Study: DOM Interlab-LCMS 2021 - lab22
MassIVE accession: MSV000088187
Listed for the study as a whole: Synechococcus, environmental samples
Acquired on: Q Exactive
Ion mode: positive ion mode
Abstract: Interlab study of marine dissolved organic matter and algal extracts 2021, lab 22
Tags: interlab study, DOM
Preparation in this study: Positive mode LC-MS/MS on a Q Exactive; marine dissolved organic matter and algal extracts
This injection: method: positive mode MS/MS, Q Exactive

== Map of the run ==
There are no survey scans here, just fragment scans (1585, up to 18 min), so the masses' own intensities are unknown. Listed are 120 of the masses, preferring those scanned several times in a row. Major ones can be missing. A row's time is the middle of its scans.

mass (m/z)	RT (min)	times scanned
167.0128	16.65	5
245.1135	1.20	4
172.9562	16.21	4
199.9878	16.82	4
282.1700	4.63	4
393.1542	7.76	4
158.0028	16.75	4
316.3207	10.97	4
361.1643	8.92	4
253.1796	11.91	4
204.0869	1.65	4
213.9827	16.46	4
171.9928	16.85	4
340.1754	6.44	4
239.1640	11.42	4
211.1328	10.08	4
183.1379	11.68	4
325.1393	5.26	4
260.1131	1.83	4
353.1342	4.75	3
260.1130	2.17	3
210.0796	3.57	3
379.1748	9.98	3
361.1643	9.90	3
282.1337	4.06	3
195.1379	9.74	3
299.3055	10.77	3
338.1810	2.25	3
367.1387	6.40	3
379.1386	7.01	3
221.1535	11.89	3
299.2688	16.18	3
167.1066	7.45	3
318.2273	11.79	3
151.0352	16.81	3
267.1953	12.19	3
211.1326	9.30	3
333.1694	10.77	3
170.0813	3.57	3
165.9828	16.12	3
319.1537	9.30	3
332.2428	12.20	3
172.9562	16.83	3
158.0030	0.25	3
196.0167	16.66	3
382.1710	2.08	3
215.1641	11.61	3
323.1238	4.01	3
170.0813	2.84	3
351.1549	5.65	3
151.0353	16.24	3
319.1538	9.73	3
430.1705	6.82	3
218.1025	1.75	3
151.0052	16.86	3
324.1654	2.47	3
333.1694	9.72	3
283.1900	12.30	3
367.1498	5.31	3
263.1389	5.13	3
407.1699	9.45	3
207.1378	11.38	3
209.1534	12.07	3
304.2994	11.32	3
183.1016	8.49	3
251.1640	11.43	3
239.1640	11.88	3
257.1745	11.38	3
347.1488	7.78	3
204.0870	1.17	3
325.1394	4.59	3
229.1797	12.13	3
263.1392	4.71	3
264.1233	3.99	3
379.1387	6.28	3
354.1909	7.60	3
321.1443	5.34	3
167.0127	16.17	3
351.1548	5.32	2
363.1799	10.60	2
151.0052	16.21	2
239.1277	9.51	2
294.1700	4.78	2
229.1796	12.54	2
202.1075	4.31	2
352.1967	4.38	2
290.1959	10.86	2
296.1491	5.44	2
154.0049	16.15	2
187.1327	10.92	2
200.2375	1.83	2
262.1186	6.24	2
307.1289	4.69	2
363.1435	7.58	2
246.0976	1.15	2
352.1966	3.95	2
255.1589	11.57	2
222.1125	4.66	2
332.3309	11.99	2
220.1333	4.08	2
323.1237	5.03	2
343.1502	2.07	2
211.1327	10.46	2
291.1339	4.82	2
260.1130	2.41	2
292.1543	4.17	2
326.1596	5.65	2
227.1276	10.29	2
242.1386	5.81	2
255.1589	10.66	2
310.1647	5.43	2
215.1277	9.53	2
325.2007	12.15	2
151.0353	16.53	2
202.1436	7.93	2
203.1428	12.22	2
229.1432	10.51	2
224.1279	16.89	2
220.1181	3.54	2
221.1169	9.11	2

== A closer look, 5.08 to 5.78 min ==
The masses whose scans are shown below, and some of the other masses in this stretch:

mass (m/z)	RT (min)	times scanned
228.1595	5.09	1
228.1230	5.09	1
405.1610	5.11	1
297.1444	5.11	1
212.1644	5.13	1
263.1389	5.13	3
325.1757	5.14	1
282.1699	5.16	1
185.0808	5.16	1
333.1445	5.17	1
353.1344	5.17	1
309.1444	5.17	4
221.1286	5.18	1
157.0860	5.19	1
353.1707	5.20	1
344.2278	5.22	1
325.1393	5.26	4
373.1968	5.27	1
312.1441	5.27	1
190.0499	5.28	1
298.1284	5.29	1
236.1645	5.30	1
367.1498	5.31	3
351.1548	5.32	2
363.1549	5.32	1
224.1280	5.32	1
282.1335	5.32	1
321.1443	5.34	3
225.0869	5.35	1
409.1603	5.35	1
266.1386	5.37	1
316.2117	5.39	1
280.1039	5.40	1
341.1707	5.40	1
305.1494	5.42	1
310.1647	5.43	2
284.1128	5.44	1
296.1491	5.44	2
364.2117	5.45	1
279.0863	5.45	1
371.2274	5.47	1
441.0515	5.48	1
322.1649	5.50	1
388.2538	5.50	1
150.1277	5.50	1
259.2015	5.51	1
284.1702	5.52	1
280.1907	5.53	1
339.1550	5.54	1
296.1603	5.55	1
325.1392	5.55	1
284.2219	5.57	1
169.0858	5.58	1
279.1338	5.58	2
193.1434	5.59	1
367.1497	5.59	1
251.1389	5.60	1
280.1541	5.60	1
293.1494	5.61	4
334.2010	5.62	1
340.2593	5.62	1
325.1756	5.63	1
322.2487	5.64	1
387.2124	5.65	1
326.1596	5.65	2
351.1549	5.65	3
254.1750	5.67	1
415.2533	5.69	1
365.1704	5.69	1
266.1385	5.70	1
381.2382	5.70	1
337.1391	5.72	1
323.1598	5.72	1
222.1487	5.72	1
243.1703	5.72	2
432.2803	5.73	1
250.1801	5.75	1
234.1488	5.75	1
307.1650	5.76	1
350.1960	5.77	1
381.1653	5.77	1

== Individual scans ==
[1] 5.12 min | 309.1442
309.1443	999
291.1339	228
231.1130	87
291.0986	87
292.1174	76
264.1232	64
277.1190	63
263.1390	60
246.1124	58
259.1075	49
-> The ion is C15H21N2O5+. Estimated probability 0.98.
Fragment ions:
  309.1443 precursor
  292.1174 C15H18NO5+ (NH3 lost)
  291.1339 C15H19N2O4+ (H2O lost)
  277.1190 C14H17N2O4+ (CH4O lost)
  264.1232 C14H18NO4+ (CH3NO lost)
  263.1390 C14H19N2O3+ (CH2O2 lost)
  259.1075 C14H15N2O3+
  246.1124 C14H16NO3+ (CH5NO2 lost)
  231.1130 C13H15N2O2+ (C2H6O3 lost)

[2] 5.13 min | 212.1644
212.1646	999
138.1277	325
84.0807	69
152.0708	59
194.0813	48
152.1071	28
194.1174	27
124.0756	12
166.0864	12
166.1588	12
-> The ion is C12H22NO2+. Estimated probability 1.00.
Fragment ions:
  212.1646 precursor
  152.1071 C9H14NO+ (C3H8O lost)
  138.1277 C9H16N+ (C3H6O2 lost)
  84.0807 C5H10N+

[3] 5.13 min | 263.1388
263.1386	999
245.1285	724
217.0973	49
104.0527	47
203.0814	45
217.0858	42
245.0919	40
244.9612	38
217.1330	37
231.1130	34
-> The ion is C14H19N2O3+. Estimated probability 1.00.
Fragment ions:
  263.1386 precursor
  245.1285 C14H17N2O2+ (H2O lost)
  231.1130 C13H15N2O2+ (CH4O lost)
  217.1330 C13H17N2O+ (CH2O2 lost)
  217.0973 C12H13N2O2+ (C2H6O lost)
  217.0858 C13H13O3+ (CH6N2 lost)
  203.0814 C11H11N2O2+ (C3H8O lost)

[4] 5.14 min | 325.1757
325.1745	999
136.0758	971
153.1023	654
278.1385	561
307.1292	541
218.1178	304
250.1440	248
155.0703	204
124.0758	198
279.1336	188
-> The ion is C16H25N2O5+. Estimated probability 0.98.
Fragment ions:
  325.1745 precursor
  279.1336 C14H19N2O4+ (C2H6O lost)
  278.1385 C15H20NO4+ (CH5NO lost)
  250.1440 C14H20NO3+ (C2H5NO2 lost)
  218.1178 C13H16NO2+
  155.0703 C8H11O3+
  153.1023 C8H13N2O+
  136.0758 C8H10NO+
  124.0758 C7H10NO+

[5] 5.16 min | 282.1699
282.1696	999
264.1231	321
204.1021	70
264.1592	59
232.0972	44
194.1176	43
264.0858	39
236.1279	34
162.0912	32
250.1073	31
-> Ion C15H24NO4+, likely [M+H]+ of C15H23NO4; structure open.

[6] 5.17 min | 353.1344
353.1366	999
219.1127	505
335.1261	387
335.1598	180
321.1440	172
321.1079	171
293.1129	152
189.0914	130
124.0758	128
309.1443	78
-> Tentative composition C16H21N2O7+. Estimated probability 0.70.
Fragment ions:
  353.1366 precursor
  321.1079 C15H17N2O6+ (CH4O lost)
  309.1443 C15H21N2O5+ (CO2 lost)
  293.1129 C14H17N2O5+ (C2H4O2 lost)
  219.1127 C12H15N2O2+
  189.0914 C12H13O2+
  124.0758 C7H10NO+

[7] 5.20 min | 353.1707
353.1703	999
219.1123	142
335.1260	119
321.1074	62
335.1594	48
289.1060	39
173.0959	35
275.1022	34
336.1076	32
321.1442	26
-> Tentative composition C17H25N2O6+. This scan alone may not settle the call. Estimated probability 0.80.
Fragment ions:
  353.1703 precursor
  335.1594 C17H23N2O5+ (H2O lost)
  321.1442 C16H21N2O5+ (CH4O lost)
  289.1060 C16H17O5+
  275.1022 C14H15N2O4+
  219.1123 C12H15N2O2+
  173.0959 C12H13O+

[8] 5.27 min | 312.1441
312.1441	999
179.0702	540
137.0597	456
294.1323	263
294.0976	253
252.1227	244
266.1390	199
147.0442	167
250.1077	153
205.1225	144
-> Ion C15H22NO6+, likely [M+H]+ of C15H21NO6; structure open. Estimated probability 0.94.
Fragment ions:
  312.1441 precursor
  266.1390 C14H20NO4+ (CH2O2 lost)
  252.1227 C13H18NO4+ (C2H4O2 lost)
  250.1077 C13H16NO4+ (C2H6O2 lost)
  205.1225 C13H17O2+
  179.0702 C10H11O3+
  147.0442 C9H7O2+
  137.0597 C8H9O2+

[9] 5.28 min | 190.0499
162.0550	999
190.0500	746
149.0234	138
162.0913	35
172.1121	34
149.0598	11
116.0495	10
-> [M+H]+ of C10H7NO3; best candidate, uncertain: Kynurenic acid, O=C(O)c1cc(=O)c2ccccc2[nH]1. Estimated probability 0.60.
Ranked candidates for C10H7NO3 [M+H]+:
  Kynurenic acid, O=C(O)c1cc(=O)c2ccccc2[nH]1 (60%)
  8-hydroxy-2-quinolinecarboxylic acid, O=C(O)c1ccc2cccc(O)c2n1 (5%)
  other (35%)
Fragment ions:
  190.0500 precursor
  162.0550 C9H8NO2+ (CO lost)
  149.0234 C8H5O3+ (C2H3N lost)

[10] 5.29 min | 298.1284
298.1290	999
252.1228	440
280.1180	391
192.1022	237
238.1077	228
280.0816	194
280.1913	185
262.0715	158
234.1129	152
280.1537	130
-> Ion C14H20NO6+, likely [M+H]+ of C14H19NO6; structure open. Estimated probability 0.90. Class: Carboxylic acids and derivatives.
Fragment ions:
  298.1290 precursor
  280.1180 C14H18NO5+ (H2O lost)
  252.1228 C13H18NO4+ (CH2O2 lost)
  238.1077 C12H16NO4+ (C2H4O2 lost)
  234.1129 C13H16NO3+ (CH2O2 + H2O lost)
  192.1022 C11H14NO2+

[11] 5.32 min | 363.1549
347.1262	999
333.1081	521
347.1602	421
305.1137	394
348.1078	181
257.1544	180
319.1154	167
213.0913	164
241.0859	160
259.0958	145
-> No annotation.

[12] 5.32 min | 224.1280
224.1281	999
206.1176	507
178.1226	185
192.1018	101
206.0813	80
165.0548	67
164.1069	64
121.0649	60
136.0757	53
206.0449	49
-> The ion is C12H18NO3+. Estimated probability 1.00.
Fragment ions:
  224.1281 precursor
  206.1176 C12H16NO2+ (H2O lost)
  192.1018 C11H14NO2+ (CH4O lost)
  178.1226 C11H16NO+ (CH2O2 lost)
  165.0548 C9H9O3+ (C3H9N lost)
  164.1069 C10H14NO+ (C2H4O2 lost)
  136.0757 C8H10NO+ (C4H8O2 lost)
  121.0649 C8H9O+

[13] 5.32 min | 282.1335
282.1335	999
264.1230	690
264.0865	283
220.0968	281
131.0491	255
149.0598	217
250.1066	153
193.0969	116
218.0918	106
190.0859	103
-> Ion C14H20NO5+, likely [M+H]+ of C14H19NO5; structure open. Estimated probability 0.96.
Fragment ions:
  282.1335 precursor
  264.1230 C14H18NO4+ (H2O lost)
  250.1066 C13H16NO4+ (CH4O lost)
  220.0968 C12H14NO3+ (C2H6O2 lost)
  190.0859 C11H12NO2+ (C3H8O3 lost)
  149.0598 C9H9O2+
  131.0491 C9H7O+

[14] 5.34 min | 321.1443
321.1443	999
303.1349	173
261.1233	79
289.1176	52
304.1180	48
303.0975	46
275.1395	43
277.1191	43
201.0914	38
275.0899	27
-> The ion is C16H21N2O5+. Estimated probability 0.95.
Ranked candidates:
  Pyriferine b, C=C1CCC(OC)C(=O)C1=C(O)C1(C)NC(=O)CCC(N)C(=O)O1 as [M+H-H2O]+ (15%)
  CC1CCC2C(OC(=O)C23CCN=N3)C(C)(O)C12C=CC(=O)O2 as [M+H]+ (4%)
  other (81%)
Fragment ions:
  321.1443 precursor
  304.1180 C16H18NO5+ (NH3 lost)
  303.1349 C16H19N2O4+ (H2O lost)
  289.1176 C15H17N2O4+ (CH4O lost)
  277.1191 C14H17N2O4+ (C2H4O lost)
  275.1395 C15H19N2O3+ (CH2O2 lost)
  261.1233 C14H17N2O3+ (C2H4O2 lost)
  201.0914 C13H13O2+

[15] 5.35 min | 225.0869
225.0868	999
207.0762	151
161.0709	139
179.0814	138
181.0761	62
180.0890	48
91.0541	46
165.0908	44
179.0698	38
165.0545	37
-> Ion C10H13N2O4+, likely [M+H]+ of C10H12N2O4; structure open. Estimated probability 0.86.
Fragment ions:
  225.0868 precursor
  207.0762 C10H11N2O3+ (H2O lost)
  180.0890 C9H12N2O2+•
  179.0814 C9H11N2O2+ (CH2O2 lost)
  165.0545 C9H9O3+ (CH4N2O lost)
  161.0709 C9H9N2O+ (CH2O2 + H2O lost)
  91.0541 C7H7+

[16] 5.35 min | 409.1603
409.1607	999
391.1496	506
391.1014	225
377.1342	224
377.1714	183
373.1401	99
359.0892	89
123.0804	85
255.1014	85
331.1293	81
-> Tentative composition C19H25N2O8+. Estimated probability 0.58.
Fragment ions:
  409.1607 precursor
  391.1496 C19H23N2O7+ (H2O lost)
  377.1342 C18H21N2O7+ (CH4O lost)
  373.1401 C19H21N2O6+ (2 H2O lost)
  331.1293 C17H19N2O5+ (C2H6O3 lost)
  255.1014 C16H15O3+
  123.0804 C8H11O+

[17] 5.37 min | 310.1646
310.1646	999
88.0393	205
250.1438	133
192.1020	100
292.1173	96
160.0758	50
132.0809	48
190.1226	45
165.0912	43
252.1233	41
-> The ion is C16H24NO5+. Estimated probability 1.00.
Fragment ions:
  310.1646 precursor
  252.1233 C13H18NO4+ (C3H6O lost)
  250.1438 C14H20NO3+ (C2H4O2 lost)
  192.1020 C11H14NO2+
  190.1226 C12H16NO+
  165.0912 C10H13O2+
  160.0758 C10H10NO+
  132.0809 C9H10N+
  88.0393 C3H6NO2+

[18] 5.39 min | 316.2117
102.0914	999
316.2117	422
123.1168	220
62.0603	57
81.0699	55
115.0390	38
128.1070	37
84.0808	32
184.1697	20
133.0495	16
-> Ion C16H30NO5+, likely [M+H]+ of C16H29NO5; structure open. Estimated probability 0.91. Class: Fatty Acyls.
Ranked candidates for C16H29NO5 [M+H]+:
  COC(=O)CCC(=O)OCCN1C(C)(C)CC(O)CC1(C)C (11%)
  CC1(C)CC(OC(=O)CCCC(=O)O)CC(C)(C)N1CCO (in silico) (3%)
  COC(=O)CCC(=O)OC1CC(C)(C)N(CCO)C(C)(C)C1 (in silico) (3%)
  other (83%)
Fragment ions:
  316.2117 precursor
  123.1168 C9H15+
  102.0914 C5H12NO+
  81.0699 C6H9+
  62.0603 C2H8NO+

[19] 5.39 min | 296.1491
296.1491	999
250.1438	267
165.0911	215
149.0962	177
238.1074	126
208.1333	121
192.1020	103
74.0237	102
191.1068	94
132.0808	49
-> Ion C15H22NO5+, likely [M+H]+ of C15H21NO5; structure open. Estimated probability 0.88.
Fragment ions:
  296.1491 precursor
  250.1438 C14H20NO3+ (CH2O2 lost)
  238.1074 C12H16NO4+ (C3H6O lost)
  208.1333 C12H18NO2+ (C3H4O3 lost)
  192.1020 C11H14NO2+
  191.1068 C12H15O2+
  165.0911 C10H13O2+
  149.0962 C10H13O+
  132.0808 C9H10N+
  74.0237 C2H4NO2+

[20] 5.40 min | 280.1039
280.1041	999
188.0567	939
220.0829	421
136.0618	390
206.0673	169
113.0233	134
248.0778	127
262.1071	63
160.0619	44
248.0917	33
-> Ion C11H14N5O4+, likely [M+H]+ of C11H13N5O4; structure open. Estimated probability 0.97. Class: Carboxylic acids and derivatives.
Ranked candidates for C11H13N5O4 [M+H]+:
  COC(=O)CC(Nc1ncnc2nc[nH]c12)C(=O)OC (in silico) (17%)
  other (83%)
Fragment ions:
  280.1041 precursor
  248.0778 C10H10N5O3+ (CH4O lost)
  220.0829 C9H10N5O2+ (C2H4O2 lost)
  206.0673 C8H8N5O2+ (C3H6O2 lost)
  188.0567 C8H6N5O+ (C3H8O3 lost)
  160.0619 C7H6N5+
  136.0618 C5H6N5+
  113.0233 C5H5O3+

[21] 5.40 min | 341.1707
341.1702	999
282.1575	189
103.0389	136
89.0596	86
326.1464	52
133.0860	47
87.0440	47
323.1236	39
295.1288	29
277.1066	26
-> Tentative composition C16H25N2O6+. Estimated probability 0.79.
Fragment ions:
  341.1702 precursor
  326.1464 C15H22N2O6+•
  295.1288 C14H19N2O5+ (C2H6O lost)
  282.1575 C14H22N2O4+•
  277.1066 C15H17O5+
  133.0860 C6H13O3+
  103.0389 C4H7O3+
  89.0596 C4H9O2+
  87.0440 C4H7O2+

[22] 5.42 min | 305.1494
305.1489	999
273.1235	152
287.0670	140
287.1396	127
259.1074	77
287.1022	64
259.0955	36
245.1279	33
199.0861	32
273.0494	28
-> Ion C16H21N2O4+, likely [M+H]+ of C16H20N2O4; structure open. Estimated probability 0.80.
Fragment ions:
  305.1489 precursor
  287.1396 C16H19N2O3+ (H2O lost)
  273.1235 C15H17N2O3+ (CH4O lost)
  259.1074 C14H15N2O3+ (C2H6O lost)
  259.0955 C15H15O4+ (CH6N2 lost)
  245.1279 C14H17N2O2+ (C2H4O2 lost)
  199.0861 C12H11N2O+

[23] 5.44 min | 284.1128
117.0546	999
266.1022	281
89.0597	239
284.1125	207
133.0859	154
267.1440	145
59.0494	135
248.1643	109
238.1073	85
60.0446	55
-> The ion is C13H18NO6+. Estimated probability 0.98.
Fragment ions:
  284.1125 precursor
  266.1022 C13H16NO5+ (H2O lost)
  238.1073 C12H16NO4+ (CH2O2 lost)
  133.0859 C6H13O3+
  117.0546 C5H9O3+
  89.0597 C4H9O2+
  60.0446 C2H6NO+
  59.0494 C3H7O+

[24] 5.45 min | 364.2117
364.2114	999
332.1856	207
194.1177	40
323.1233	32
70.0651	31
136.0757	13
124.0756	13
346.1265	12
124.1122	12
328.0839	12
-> Ion C20H30NO5+, likely [M+H]+ of C20H29NO5; structure open. Estimated probability 0.79.
Fragment ions:
  364.2114 precursor
  332.1856 C19H26NO4+ (CH4O lost)
  194.1177 C11H16NO2+
  136.0757 C8H10NO+
  124.1122 C8H14N+
  124.0756 C7H10NO+
  70.0651 C4H8N+

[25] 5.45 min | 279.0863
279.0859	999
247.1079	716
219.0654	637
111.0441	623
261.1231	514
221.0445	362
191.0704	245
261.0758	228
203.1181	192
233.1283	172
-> The ion is C14H15O6+. Estimated probability 0.99.
Fragment ions:
  279.0859 precursor
  261.0758 C14H13O5+ (H2O lost)
  221.0445 C11H9O5+ (C3H6O lost)
  219.0654 C12H11O4+ (C2H4O2 lost)
  191.0704 C11H11O3+ (C3H4O3 lost)
  111.0441 C6H7O2+

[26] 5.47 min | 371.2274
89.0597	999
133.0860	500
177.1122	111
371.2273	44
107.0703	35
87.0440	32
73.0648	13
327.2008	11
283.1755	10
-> The ion is C16H35O9+. Estimated probability 0.99. Class: Organooxygen compounds.
Fragment ions:
  371.2273 precursor
  177.1122 C8H17O4+
  133.0860 C6H13O3+
  89.0597 C4H9O2+

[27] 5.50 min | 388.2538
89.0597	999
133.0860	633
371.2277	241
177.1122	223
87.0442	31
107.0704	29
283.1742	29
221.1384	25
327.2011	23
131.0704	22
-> Octaethylene glycol, OCCOCCOCCOCCOCCOCCOCCOCCO; C16H34O9, [M+NH4]+. No standard was run. Estimated probability 0.91. Class: Organooxygen compounds.
Ranked candidates for C16H34O9 [M+NH4]+:
  Octaethylene glycol, OCCOCCOCCOCCOCCOCCOCCOCCO (91%)
  other (9%)
Fragment ions:
  371.2277 C16H35O9+ (NH3 lost)
  177.1122 C8H17O4+
  133.0860 C6H13O3+
  89.0597 C4H9O2+

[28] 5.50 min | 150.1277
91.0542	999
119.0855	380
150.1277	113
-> The ion is C10H16N+. Estimated probability 1.00. Class: Benzene and substituted derivatives.
Fragment ions:
  150.1277 precursor
  119.0855 C9H11+ (CH5N lost)
  91.0542 C7H7+ (C3H9N lost)

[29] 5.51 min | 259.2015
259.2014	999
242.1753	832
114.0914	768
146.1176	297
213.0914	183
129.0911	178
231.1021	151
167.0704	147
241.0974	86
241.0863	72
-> Ion C13H27N2O3+, likely [M+H]+ of C13H26N2O3; structure open. Estimated probability 0.83.
Ranked candidates for C13H26N2O3 [M+H]+:
  methyl 6-(6-aminohexanoylamino)hexanoate, COC(=O)CCCCCNC(=O)CCCCCN (in silico) (11%)
  other (89%)
Fragment ions:
  259.2014 precursor
  242.1753 C13H24NO3+ (NH3 lost)
  146.1176 C7H16NO2+
  129.0911 C7H13O2+
  114.0914 C6H12NO+

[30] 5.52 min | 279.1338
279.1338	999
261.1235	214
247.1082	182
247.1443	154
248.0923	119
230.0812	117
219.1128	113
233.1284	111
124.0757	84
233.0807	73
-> Tentative composition C14H19N2O4+. May be an in-source fragment. Estimated probability 0.82.
Fragment ions:
  279.1338 precursor
  261.1235 C14H17N2O3+ (H2O lost)
  248.0923 C13H14NO4+ (CH5N lost)
  247.1082 C13H15N2O3+ (CH4O lost)
  233.1284 C13H17N2O2+ (CH2O2 lost)
  233.0807 C13H13O4+ (CH6N2 lost)
  230.0812 C13H12NO3+
  219.1128 C12H15N2O2+ (C2H4O2 lost)
  124.0757 C7H10NO+

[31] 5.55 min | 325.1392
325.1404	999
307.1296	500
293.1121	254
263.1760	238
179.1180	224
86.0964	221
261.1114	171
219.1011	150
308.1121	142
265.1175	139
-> The ion is C15H21N2O6+. Estimated probability 0.91.
Fragment ions:
  325.1404 precursor
  308.1121 C15H18NO6+ (NH3 lost)
  307.1296 C15H19N2O5+ (H2O lost)
  293.1121 C14H17N2O5+ (CH4O lost)
  265.1175 C13H17N2O4+ (C2H4O2 lost)
  219.1011 C13H15O3+
  179.1180 C10H15N2O+
  86.0964 C5H12N+

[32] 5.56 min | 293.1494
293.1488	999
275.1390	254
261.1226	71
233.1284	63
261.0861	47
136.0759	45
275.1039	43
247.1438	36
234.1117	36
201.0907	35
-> The ion is C15H21N2O4+. Estimated probability 0.99.
Fragment ions:
  293.1488 precursor
  275.1390 C15H19N2O3+ (H2O lost)
  261.1226 C14H17N2O3+ (CH4O lost)
  247.1438 C14H19N2O2+ (CH2O2 lost)
  234.1117 C13H16NO3+ (C2H5NO lost)
  233.1284 C13H17N2O2+ (C2H4O2 lost)
  201.0907 C13H13O2+ (C2H8N2O2 lost)
  136.0759 C8H10NO+

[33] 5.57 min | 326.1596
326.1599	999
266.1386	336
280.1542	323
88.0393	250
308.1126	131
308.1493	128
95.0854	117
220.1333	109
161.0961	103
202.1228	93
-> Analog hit: 3-Pyrrolidineacetic acid, 2-carboxy-4-[(1Z,3E,5R)-5-carboxy-1-methyl-1,3-hexadien-1-yl]-, (2S,3S,4S)- | CC(=CC=CC(C)C(=O)O)C1CNC(C(=O)O)C1CC(=O)O | [M+H]+ | delta +14.0157 | +CH2. Likely C16H23NO6, observed as [M+H]+. The link is tentative.
Fragment ions:
  326.1599 precursor
  308.1493 C16H22NO5+ (H2O lost)
  280.1542 C15H22NO4+ (CH2O2 lost)
  266.1386 C14H20NO4+ (C2H4O2 lost)
  220.1333 C13H18NO2+
  202.1228 C13H16NO+
  161.0961 C11H13O+
  95.0854 C7H11+
  88.0393 C3H6NO2+

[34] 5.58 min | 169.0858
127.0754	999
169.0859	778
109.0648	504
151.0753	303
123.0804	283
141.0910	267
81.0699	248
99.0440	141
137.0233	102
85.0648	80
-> The ion is C9H13O3+. This scan alone may not settle the call. Estimated probability 0.98.
Fragment ions:
  169.0859 precursor
  151.0753 C9H11O2+ (H2O lost)
  141.0910 C8H13O2+ (CO lost)
  127.0754 C7H11O2+ (C2H2O lost)
  123.0804 C8H11O+ (CH2O2 lost)
  109.0648 C7H9O+ (C2H4O2 lost)
  99.0440 C5H7O2+ (C4H6O lost)
  85.0648 C5H9O+ (C4H4O2 lost)
  81.0699 C6H9+ (C3H4O3 lost)

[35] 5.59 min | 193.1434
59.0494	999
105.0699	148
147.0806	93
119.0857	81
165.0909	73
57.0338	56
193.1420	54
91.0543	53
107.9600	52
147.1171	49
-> Ion C9H21O4+, likely [M+H]+ of C9H20O4; structure open. Estimated probability 0.97. Class: Organooxygen compounds.
Ranked candidates for C9H20O4 [M+H]+:
  2-[2-(2-hydroxypropoxy)propoxy]propan-1-ol, CC(O)COC(C)COC(C)CO (33%)
  3-[3-(3-hydroxypropoxy)propoxy]propan-1-ol, OCCCOCCCOCCCO (7%)
  other (60%)
Fragment ions:
  193.1420 precursor
  105.0699 C8H9+
  91.0543 C7H7+
  59.0494 C3H7O+
  57.0338 C3H5O+

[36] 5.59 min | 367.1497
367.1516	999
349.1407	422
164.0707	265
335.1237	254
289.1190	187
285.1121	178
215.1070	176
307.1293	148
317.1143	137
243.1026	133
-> Ion C17H23N2O7+, likely [M+H]+ of C17H22N2O7; structure open. Estimated probability 0.72.
Fragment ions:
  367.1516 precursor
  349.1407 C17H21N2O6+ (H2O lost)
  335.1237 C16H19N2O6+ (CH4O lost)
  317.1143 C16H17N2O5+
  307.1293 C15H19N2O5+ (C2H4O2 lost)
  289.1190 C15H17N2O4+ (C2H6O3 lost)
  215.1070 C14H15O2+
  164.0707 C9H10NO2+

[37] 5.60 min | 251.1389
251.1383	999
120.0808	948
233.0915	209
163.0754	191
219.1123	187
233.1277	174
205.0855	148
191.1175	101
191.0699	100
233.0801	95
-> The ion is C13H19N2O3+. Estimated probability 1.00. Class: Carboxylic acids and derivatives.
Fragment ions:
  251.1383 precursor
  233.1277 C13H17N2O2+ (H2O lost)
  219.1123 C12H15N2O2+ (CH4O lost)
  205.0855 C12H13O3+ (CH6N2 lost)
  191.1175 C11H15N2O+ (C2H4O2 lost)
  191.0699 C11H11O3+ (C2H8N2 lost)
  163.0754 C10H11O2+ (C3H8N2O lost)
  120.0808 C8H10N+

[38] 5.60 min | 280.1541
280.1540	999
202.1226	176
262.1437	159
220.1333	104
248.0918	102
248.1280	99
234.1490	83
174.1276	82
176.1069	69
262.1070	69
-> The ion is C15H22NO4+. May be an in-source fragment. Estimated probability 1.00.
Fragment ions:
  280.1540 precursor
  262.1437 C15H20NO3+ (H2O lost)
  248.1280 C14H18NO3+ (CH4O lost)
  234.1490 C14H20NO2+ (CH2O2 lost)
  220.1333 C13H18NO2+ (C2H4O2 lost)
  202.1226 C13H16NO+ (C2H6O3 lost)
  176.1069 C11H14NO+
  174.1276 C12H16N+

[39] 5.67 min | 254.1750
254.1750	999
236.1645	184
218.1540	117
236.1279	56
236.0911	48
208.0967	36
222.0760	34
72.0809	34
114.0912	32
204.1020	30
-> The ion is C14H24NO3+. Estimated probability 0.99.
Fragment ions:
  254.1750 precursor
  236.1645 C14H22NO2+ (H2O lost)
  218.1540 C14H20NO+ (2 H2O lost)
  114.0912 C6H12NO+
  72.0809 C4H10N+

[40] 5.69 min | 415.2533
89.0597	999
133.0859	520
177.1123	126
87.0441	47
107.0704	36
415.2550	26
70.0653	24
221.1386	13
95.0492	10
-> The ion is C18H39O10+. Estimated probability 1.00. Class: Organooxygen compounds.
Fragment ions:
  415.2550 precursor
  177.1123 C8H17O4+
  133.0859 C6H13O3+
  89.0597 C4H9O2+
  87.0441 C4H7O2+

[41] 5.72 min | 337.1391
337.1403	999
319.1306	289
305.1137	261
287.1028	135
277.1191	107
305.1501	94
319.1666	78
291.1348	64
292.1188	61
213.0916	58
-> The ion is C16H21N2O6+. Estimated probability 0.99.
Fragment ions:
  337.1403 precursor
  305.1137 C15H17N2O5+ (CH4O lost)
  292.1188 C15H18NO5+ (CH3NO lost)
  291.1348 C15H19N2O4+ (CH2O2 lost)
  287.1028 C15H15N2O4+
  277.1191 C14H17N2O4+ (C2H4O2 lost)
  213.0916 C14H13O2+

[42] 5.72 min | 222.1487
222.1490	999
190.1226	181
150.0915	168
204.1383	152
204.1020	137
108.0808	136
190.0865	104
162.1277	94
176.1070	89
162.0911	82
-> The ion is C13H20NO2+. This scan alone may not settle the call. Estimated probability 0.97.
Fragment ions:
  222.1490 precursor
  204.1383 C13H18NO+ (H2O lost)
  190.1226 C12H16NO+ (CH4O lost)
  176.1070 C11H14NO+ (C2H6O lost)
  162.1277 C11H16N+ (C2H4O2 lost)
  162.0911 C10H12NO+ (C3H8O lost)
  150.0915 C9H12NO+ (C4H8O lost)
  108.0808 C7H10N+

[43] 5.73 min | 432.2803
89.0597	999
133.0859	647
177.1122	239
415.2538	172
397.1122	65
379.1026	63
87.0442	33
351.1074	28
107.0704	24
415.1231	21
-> [M+NH4]+ of C18H38O10, probably Nonaethylene glycol, OCCOCCOCCOCCOCCOCCOCCOCCOCCO. Estimated probability 0.86. Class: Organooxygen compounds.
Ranked candidates for C18H38O10 [M+NH4]+:
  Nonaethylene glycol, OCCOCCOCCOCCOCCOCCOCCOCCOCCO (86%)
  other (14%)
Fragment ions:
  415.2538 C18H39O10+ (NH3 lost)
  177.1122 C8H17O4+
  133.0859 C6H13O3+
  89.0597 C4H9O2+

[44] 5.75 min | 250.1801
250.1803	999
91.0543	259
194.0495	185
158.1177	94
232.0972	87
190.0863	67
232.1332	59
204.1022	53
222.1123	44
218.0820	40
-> The ion is C15H24NO2+.

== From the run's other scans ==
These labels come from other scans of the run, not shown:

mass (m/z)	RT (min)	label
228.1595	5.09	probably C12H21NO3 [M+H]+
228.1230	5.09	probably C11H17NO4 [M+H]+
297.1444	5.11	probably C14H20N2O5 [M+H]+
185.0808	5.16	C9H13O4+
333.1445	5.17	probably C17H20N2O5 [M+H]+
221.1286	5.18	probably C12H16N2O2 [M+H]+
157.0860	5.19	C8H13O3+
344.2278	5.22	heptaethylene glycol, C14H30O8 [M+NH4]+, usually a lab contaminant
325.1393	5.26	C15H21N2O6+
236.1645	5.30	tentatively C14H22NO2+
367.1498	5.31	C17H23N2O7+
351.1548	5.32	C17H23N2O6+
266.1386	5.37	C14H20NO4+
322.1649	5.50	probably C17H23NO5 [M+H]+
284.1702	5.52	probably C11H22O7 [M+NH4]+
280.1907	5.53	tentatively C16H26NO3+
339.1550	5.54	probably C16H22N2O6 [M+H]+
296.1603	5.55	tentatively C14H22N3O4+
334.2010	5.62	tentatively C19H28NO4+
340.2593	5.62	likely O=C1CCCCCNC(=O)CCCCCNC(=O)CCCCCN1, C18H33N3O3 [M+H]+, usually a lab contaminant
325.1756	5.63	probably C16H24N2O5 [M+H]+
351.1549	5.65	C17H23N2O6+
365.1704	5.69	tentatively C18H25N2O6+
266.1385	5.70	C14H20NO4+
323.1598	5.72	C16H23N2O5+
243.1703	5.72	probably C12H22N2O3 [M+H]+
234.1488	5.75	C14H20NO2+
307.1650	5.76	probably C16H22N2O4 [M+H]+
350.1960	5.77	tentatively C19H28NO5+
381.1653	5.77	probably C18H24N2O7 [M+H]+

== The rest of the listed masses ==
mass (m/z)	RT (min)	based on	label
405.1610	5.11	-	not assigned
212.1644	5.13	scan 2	C12H22NO2+
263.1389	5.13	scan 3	C14H19N2O3+
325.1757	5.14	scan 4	C16H25N2O5+
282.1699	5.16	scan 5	probably C15H23NO4 [M+H]+
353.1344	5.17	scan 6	tentatively C16H21N2O7+
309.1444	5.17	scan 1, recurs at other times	C15H21N2O5+ (perhaps background, or a peak's tail)
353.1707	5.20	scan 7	tentatively C17H25N2O6+
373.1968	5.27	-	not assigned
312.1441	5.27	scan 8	probably C15H21NO6 [M+H]+
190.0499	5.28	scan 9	tentatively Kynurenic acid, C10H7NO3 [M+H]+
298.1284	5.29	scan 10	probably C14H19NO6 [M+H]+
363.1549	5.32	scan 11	not assigned
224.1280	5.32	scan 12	C12H18NO3+
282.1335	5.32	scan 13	probably C14H19NO5 [M+H]+
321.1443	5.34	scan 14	C16H21N2O5+
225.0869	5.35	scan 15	probably C10H12N2O4 [M+H]+
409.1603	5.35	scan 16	tentatively C19H25N2O8+
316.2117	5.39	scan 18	probably C16H29NO5 [M+H]+
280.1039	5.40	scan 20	probably C11H13N5O4 [M+H]+
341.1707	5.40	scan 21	tentatively C16H25N2O6+
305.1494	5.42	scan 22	probably C16H20N2O4 [M+H]+
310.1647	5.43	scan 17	C16H24NO5+
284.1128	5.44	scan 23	C13H18NO6+
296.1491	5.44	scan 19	probably C15H21NO5 [M+H]+
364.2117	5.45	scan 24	probably C20H29NO5 [M+H]+
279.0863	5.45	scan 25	C14H15O6+
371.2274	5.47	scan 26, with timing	probably [M+H]+ of the molecule that gives 388.2538 (Octaethylene glycol), usually a lab contaminant
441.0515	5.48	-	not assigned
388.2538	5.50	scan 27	Octaethylene glycol, C16H34O9 [M+NH4]+, usually a lab contaminant
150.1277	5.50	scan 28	C10H16N+
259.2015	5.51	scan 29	probably C13H26N2O3 [M+H]+
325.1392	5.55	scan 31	C15H21N2O6+
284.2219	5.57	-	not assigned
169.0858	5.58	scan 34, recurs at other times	probably C9H13O3+ (perhaps background, or a peak's tail)
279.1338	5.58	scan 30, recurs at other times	tentatively C14H19N2O4+ (perhaps background, or a peak's tail)
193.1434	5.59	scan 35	probably C9H20O4 [M+H]+
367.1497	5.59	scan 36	probably C17H22N2O7 [M+H]+
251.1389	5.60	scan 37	C13H19N2O3+
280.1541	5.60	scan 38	C15H22NO4+
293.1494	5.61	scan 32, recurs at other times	C15H21N2O4+ (perhaps background, or a peak's tail)
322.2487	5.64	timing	probably [M+H-H2O]+ of the molecule that gives 340.2593 (likely O=C1CCCCCNC(=O)CCCCCNC(=O)CCCCCN1), usually a lab contaminant
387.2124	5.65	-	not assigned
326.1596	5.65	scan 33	probably C16H23NO6 [M+H]+
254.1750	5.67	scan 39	C14H24NO3+
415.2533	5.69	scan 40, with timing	probably [M+H]+ of the molecule that gives 432.2803 (likely Nonaethylene glycol), usually a lab contaminant
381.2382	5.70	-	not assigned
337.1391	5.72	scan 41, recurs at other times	C16H21N2O6+ (perhaps background, or a peak's tail)
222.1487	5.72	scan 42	probably C13H20NO2+
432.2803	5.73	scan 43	likely Nonaethylene glycol, C18H38O10 [M+NH4]+, usually a lab contaminant
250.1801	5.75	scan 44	probably C15H24NO2+

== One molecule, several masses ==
- At 5.50 min, 2 masses probably come from one molecule, Octaethylene glycol (C16H34O9), usually a lab contaminant: 388.2538 [M+NH4]+ and 371.2274 [M+H]+.
- At 5.62 min, 2 masses probably come from one molecule, likely O=C1CCCCCNC(=O)CCCCCNC(=O)CCCCCN1 (C18H33N3O3), usually a lab contaminant: 340.2593 [M+H]+ and 322.2487 [M+H-H2O]+.
- At 5.73 min, 2 masses probably come from one molecule, likely Nonaethylene glycol (C18H38O10), usually a lab contaminant: 432.2803 [M+NH4]+ and 415.2533 [M+H]+.